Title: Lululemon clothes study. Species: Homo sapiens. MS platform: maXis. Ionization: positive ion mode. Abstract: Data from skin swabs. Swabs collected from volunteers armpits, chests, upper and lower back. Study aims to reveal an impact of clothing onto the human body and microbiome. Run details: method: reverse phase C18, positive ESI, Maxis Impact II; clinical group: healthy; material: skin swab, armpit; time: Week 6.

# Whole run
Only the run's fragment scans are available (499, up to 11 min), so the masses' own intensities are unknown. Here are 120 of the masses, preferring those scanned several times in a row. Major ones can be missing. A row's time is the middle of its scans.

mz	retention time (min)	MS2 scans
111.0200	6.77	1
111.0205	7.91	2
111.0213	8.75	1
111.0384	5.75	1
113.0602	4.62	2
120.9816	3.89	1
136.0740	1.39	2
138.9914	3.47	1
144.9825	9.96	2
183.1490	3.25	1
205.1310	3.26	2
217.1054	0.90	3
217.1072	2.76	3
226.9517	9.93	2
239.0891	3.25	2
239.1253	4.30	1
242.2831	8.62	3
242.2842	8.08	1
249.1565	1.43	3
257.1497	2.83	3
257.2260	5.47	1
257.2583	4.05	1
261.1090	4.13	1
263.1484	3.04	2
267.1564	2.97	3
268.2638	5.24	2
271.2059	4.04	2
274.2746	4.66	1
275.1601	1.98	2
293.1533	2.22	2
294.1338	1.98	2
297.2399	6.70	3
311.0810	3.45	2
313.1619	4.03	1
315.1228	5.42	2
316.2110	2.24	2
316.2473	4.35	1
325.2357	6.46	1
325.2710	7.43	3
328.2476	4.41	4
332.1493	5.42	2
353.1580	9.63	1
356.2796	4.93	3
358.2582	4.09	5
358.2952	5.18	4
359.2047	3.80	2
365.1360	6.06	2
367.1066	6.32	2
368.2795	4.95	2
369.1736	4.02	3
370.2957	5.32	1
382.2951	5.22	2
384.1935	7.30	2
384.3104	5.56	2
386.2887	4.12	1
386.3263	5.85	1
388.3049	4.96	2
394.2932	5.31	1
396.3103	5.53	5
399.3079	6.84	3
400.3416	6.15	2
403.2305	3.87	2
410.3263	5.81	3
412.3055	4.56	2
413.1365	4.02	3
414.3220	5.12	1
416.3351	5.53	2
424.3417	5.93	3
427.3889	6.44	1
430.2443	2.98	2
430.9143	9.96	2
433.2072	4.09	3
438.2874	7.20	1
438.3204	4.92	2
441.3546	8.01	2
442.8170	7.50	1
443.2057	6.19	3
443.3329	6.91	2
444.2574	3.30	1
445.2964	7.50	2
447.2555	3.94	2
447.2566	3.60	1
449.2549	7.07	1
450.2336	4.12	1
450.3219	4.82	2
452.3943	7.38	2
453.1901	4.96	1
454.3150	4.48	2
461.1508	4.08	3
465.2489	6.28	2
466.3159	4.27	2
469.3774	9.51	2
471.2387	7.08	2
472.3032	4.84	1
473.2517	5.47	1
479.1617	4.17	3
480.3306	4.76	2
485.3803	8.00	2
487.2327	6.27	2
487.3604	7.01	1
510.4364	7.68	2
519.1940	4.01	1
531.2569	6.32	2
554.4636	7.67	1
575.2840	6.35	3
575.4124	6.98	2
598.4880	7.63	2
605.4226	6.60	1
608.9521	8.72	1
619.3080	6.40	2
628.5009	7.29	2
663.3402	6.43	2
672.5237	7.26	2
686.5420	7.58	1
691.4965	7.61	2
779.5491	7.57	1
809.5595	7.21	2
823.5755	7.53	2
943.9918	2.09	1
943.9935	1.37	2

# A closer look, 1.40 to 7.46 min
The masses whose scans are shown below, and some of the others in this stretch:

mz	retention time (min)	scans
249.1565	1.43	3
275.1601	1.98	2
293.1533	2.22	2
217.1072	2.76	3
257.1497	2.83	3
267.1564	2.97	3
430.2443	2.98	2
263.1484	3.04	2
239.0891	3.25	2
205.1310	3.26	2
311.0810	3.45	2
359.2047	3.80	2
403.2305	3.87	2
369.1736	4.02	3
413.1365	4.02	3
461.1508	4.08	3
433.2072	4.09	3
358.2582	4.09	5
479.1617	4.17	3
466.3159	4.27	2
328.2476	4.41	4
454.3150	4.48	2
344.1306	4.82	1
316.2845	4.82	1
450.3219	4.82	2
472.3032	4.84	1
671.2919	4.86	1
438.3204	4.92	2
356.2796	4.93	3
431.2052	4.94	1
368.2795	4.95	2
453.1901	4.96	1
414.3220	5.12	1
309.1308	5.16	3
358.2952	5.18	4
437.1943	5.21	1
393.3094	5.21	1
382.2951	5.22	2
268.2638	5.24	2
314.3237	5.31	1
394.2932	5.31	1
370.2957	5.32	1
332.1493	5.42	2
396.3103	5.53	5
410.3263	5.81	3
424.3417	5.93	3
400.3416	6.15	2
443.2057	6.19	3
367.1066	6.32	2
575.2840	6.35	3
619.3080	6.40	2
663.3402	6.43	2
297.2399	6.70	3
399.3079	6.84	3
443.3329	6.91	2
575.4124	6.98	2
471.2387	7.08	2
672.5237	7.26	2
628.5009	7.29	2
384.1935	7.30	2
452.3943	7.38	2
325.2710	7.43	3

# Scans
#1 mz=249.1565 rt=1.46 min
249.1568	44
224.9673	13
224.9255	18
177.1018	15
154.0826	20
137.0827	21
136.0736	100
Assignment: The ion is C12H22N2NaO2+. Estimated probability 0.98.
Peak formulas, by exact mass:
m/z 136.0736 C6H11NNaO+
m/z 154.0826 C6H13NNaO2+
m/z 249.1568 C12H22N2NaO2+ (precursor)

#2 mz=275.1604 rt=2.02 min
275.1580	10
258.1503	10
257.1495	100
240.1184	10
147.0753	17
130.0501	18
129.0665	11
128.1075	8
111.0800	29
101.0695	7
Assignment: The ion is C12H23N2O5+. Estimated probability 0.99.
Peak formulas, by exact mass:
m/z 101.0695 C4H9N2O+
m/z 111.0800 C7H11O+
m/z 128.1075 C7H14NO+
m/z 129.0665 C5H9N2O2+
m/z 130.0501 C5H8NO3+
m/z 147.0753 C5H11N2O3+
m/z 257.1495 C12H21N2O4+
m/z 275.1580 C12H23N2O5+ (precursor)

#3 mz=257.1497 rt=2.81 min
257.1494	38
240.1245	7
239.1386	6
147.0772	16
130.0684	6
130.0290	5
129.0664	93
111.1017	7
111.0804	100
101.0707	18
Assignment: C12H21N2O4+; most likely C12H20N2O4 as [M+H]+. No structure assigned. Estimated probability 0.96.
Peak formulas, by exact mass:
m/z 101.0707 C4H9N2O+
m/z 111.0804 C7H11O+
m/z 129.0664 C5H9N2O2+
m/z 147.0772 C5H11N2O3+
m/z 239.1386 C12H19N2O3+
m/z 240.1245 C12H18NO4+
m/z 257.1494 C12H21N2O4+ (precursor)

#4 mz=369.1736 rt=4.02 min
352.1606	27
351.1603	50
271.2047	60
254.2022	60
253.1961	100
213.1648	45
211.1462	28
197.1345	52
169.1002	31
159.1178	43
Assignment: Formula C19H28O5S, ion [M+H]+. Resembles dehydroepiandrosterone sulfate (CC12CCC3C(CC=C4CC(OS(=O)(=O)O)CCC43C)C1CCC2=O) but not peak for peak; possibly an isomer.
Peak formulas, by exact mass:
m/z 159.1178 C12H15+
m/z 169.1002 C13H13+
m/z 211.1462 C16H19+
m/z 253.1961 C16H29S+
m/z 271.2047 C19H27O+
m/z 351.1603 C19H27O4S+

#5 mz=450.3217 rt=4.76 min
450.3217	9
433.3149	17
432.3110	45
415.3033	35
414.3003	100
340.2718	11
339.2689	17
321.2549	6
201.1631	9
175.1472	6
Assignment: Level 3: C26H43NO5 | [M+H]+ | Glycoursodeoxycholic acid or isomer | CC(CCC(=O)NCC(=O)O)C1CCC2C3C(O)CC4CC(O)CCC4(C)C3CCC12C.
Peak formulas, by exact mass:
m/z 175.1472 C13H19+
m/z 201.1631 C15H21+
m/z 321.2549 C24H33+
m/z 339.2689 C24H35O+
m/z 414.3003 C26H40NO3+
m/z 432.3110 C26H42NO4+
m/z 450.3217 C26H44NO5+ (precursor)

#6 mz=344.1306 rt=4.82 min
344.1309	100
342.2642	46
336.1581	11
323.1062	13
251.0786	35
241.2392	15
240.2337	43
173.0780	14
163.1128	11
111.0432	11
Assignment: Tentative composition C15H22NO8+. The call may need more than this one scan.

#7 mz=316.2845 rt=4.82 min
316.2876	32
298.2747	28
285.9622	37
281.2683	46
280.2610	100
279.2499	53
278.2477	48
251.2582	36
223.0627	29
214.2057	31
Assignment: Tentative composition C18H38NO3+.

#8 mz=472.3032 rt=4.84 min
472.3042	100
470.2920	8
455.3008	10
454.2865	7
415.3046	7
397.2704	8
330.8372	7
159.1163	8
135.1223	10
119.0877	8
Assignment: Elutes with scan 5, and together they fit one molecule, C26H43NO5, as [M+H]+ there and [M+Na]+ here. So this ion is probably C26H43NNaO5+.

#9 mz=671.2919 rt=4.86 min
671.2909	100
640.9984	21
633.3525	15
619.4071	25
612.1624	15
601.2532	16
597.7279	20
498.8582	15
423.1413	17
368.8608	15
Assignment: Tentative composition C30H48NaO15+. This ion alone may not settle the call. Much of the strong signal is not assigned to this ion.

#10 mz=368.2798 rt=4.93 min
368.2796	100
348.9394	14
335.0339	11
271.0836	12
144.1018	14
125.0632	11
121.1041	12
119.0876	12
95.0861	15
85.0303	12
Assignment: Tentative composition C21H38NO4+.

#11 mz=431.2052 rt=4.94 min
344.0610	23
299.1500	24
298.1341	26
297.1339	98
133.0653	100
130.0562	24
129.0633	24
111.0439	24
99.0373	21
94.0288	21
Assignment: The ion is C24H31O7+. A better scan would help confirm this.

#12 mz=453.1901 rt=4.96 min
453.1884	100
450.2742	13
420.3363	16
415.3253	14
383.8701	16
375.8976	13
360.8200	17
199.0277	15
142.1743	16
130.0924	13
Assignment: The ion is C24H30NaO7+. This ion alone may not settle the call. Much of the strong signal is not assigned to this ion.

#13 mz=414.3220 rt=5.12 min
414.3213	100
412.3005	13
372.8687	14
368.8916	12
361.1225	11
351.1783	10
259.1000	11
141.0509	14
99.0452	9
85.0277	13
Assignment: Tentative composition C23H44NO5+. A better scan would help confirm this.

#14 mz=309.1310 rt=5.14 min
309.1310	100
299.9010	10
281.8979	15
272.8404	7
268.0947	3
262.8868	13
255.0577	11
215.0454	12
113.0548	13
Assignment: Tentative composition C14H22NaO6+. This ion alone may not settle the call.

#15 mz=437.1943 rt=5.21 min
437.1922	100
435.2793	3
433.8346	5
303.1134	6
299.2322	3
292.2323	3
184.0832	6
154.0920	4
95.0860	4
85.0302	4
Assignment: Tentative composition C24H30NaO6+. This ion alone may not settle the call.

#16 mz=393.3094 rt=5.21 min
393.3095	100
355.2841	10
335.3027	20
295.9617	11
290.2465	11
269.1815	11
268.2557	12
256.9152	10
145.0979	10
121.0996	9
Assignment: Tentative composition C21H42N2NaO3+. A better scan would help confirm this.

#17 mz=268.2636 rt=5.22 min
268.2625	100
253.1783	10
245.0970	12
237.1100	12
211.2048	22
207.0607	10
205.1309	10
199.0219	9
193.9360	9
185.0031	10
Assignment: Tentative composition C17H34NO+. A better scan would help confirm this.

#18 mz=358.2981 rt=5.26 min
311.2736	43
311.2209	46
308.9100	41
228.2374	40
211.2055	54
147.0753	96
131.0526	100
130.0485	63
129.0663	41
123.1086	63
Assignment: Tentative composition C20H40NO4+. A better scan would help confirm this. Much of the strong signal is not assigned to this ion.

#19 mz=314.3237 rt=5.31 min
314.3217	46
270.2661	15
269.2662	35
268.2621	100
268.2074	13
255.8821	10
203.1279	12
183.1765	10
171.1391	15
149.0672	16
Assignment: Tentative composition C19H41N2O+. What was isolated is the M+1 isotope of that ion. Estimated probability 0.65.

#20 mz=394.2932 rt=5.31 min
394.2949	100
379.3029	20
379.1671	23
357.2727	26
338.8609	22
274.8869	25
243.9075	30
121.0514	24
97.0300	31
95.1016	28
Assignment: Tentative composition C21H41NNaO4+. This ion alone may not settle the call.

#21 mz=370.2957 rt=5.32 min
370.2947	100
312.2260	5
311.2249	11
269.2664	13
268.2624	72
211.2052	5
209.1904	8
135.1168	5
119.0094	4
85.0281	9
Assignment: Tentatively the lipid CAR 14:1 (C21H40NO4, [M]+). Estimated probability 0.61.
Peak formulas, by exact mass:
m/z 85.0281 C4H5O2+
m/z 135.1168 C10H15+
m/z 209.1904 C14H25O+
m/z 211.2052 C14H27O+
m/z 268.2624 C17H34NO+
m/z 311.2249 C18H31O4+
m/z 370.2947 C21H40NO4+ (precursor)

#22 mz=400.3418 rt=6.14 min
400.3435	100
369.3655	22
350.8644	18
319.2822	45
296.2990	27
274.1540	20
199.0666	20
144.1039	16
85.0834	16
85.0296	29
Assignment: acylcarnitine; CAR 16:0; C23H45NO4; [M+H]+. Branching and the place of the chain on the backbone are not determined.
Peak formulas, by exact mass:
m/z 85.0296 C4H5O2+
m/z 144.1039 C7H14NO2+
m/z 319.2822 C18H39O4+
m/z 400.3435 C23H46NO4+ (precursor)

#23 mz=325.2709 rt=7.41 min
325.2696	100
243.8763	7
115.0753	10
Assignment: C18H38NaO3+; most likely C18H38O3 as [M+Na]+. No structure assigned. This ion alone may not settle the call. Estimated probability 0.92.
Peak formulas, by exact mass:
m/z 115.0753 C6H11O2+
m/z 325.2696 C18H38NaO3+ (precursor)

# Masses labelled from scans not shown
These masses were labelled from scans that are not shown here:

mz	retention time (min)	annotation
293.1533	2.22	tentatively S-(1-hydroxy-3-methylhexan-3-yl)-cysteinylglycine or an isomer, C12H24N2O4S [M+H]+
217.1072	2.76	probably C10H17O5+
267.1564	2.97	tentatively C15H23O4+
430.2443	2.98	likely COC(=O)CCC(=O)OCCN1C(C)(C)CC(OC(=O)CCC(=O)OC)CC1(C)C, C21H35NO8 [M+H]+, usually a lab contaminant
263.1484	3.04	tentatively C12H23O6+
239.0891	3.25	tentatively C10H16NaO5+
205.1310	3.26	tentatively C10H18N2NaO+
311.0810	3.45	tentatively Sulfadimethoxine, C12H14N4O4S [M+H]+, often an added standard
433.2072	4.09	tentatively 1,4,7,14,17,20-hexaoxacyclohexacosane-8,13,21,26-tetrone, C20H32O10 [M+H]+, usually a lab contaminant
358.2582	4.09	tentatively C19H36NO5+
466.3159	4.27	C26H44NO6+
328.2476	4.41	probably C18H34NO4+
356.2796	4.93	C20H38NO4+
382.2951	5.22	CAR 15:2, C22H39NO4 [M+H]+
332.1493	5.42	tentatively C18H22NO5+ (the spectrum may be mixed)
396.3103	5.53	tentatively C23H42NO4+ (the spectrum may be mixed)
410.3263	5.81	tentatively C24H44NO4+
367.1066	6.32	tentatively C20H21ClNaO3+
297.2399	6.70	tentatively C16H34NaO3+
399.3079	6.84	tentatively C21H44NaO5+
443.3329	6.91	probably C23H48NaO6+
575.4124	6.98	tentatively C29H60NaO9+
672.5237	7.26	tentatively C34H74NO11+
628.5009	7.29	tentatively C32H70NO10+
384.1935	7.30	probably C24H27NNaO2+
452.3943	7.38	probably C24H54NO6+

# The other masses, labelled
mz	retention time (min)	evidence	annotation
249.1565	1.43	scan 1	C12H22N2NaO2+
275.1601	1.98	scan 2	C12H23N2O5+
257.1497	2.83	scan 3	probably C12H20N2O4 [M+H]+
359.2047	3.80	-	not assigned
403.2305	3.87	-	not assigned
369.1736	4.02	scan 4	tentatively dehydroepiandrosterone sulfate or an isomer, C19H28O5S [M+H]+
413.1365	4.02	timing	probably [M+2Na-H]+ of the molecule that gives 369.1736 (tentatively dehydroepiandrosterone sulfate or an isomer)
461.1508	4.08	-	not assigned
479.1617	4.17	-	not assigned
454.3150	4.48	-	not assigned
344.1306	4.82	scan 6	tentatively C15H22NO8+
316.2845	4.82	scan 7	tentatively C18H38NO3+
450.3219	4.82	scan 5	tentatively Glycoursodeoxycholic acid or an isomer, C26H43NO5 [M+H]+
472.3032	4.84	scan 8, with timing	probably [M+Na]+ of the molecule that gives 450.3219 (tentatively Glycoursodeoxycholic acid or an isomer)
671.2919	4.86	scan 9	tentatively C30H48NaO15+ (the spectrum may be mixed)
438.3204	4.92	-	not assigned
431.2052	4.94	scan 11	probably C24H31O7+
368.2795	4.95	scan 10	tentatively C21H38NO4+
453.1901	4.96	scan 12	probably C24H30NaO7+ (the spectrum may be mixed)
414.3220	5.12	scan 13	tentatively C23H44NO5+
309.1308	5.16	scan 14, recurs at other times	tentatively C14H22NaO6+ (perhaps background, or a peak's tail)
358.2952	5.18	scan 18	tentatively C20H40NO4+ (the spectrum may be mixed)
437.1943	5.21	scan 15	tentatively C24H30NaO6+
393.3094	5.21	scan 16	tentatively C21H42N2NaO3+
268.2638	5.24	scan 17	tentatively C17H34NO+
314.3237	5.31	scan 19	perhaps an isotope peak of C19H41N2O+
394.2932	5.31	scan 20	tentatively C21H41NNaO4+
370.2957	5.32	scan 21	tentatively CAR 14:1, C21H40NO4 [M]+
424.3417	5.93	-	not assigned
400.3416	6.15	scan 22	CAR 16:0, C23H45NO4 [M+H]+
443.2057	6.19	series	likely a PEG-type polymer or detergent, one of a series 44.026 Da apart in neutral mass
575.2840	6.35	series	likely a PEG-type polymer or detergent, one of a series 44.026 Da apart in neutral mass
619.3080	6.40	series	likely a PEG-type polymer or detergent, one of a series 44.026 Da apart in neutral mass
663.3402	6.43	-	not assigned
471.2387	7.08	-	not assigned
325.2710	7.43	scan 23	probably C18H38O3 [M+Na]+

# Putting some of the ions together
- At 4.02 min, 2 masses probably come from one molecule, tentatively dehydroepiandrosterone sulfate or an isomer (C19H28O5S): 369.1736 [M+H]+ and 413.1365 [M+2Na-H]+.
- At 4.82 min, 2 masses probably come from one molecule, tentatively Glycoursodeoxycholic acid or an isomer (C26H43NO5): 450.3219 [M+H]+ and 472.3032 [M+Na]+.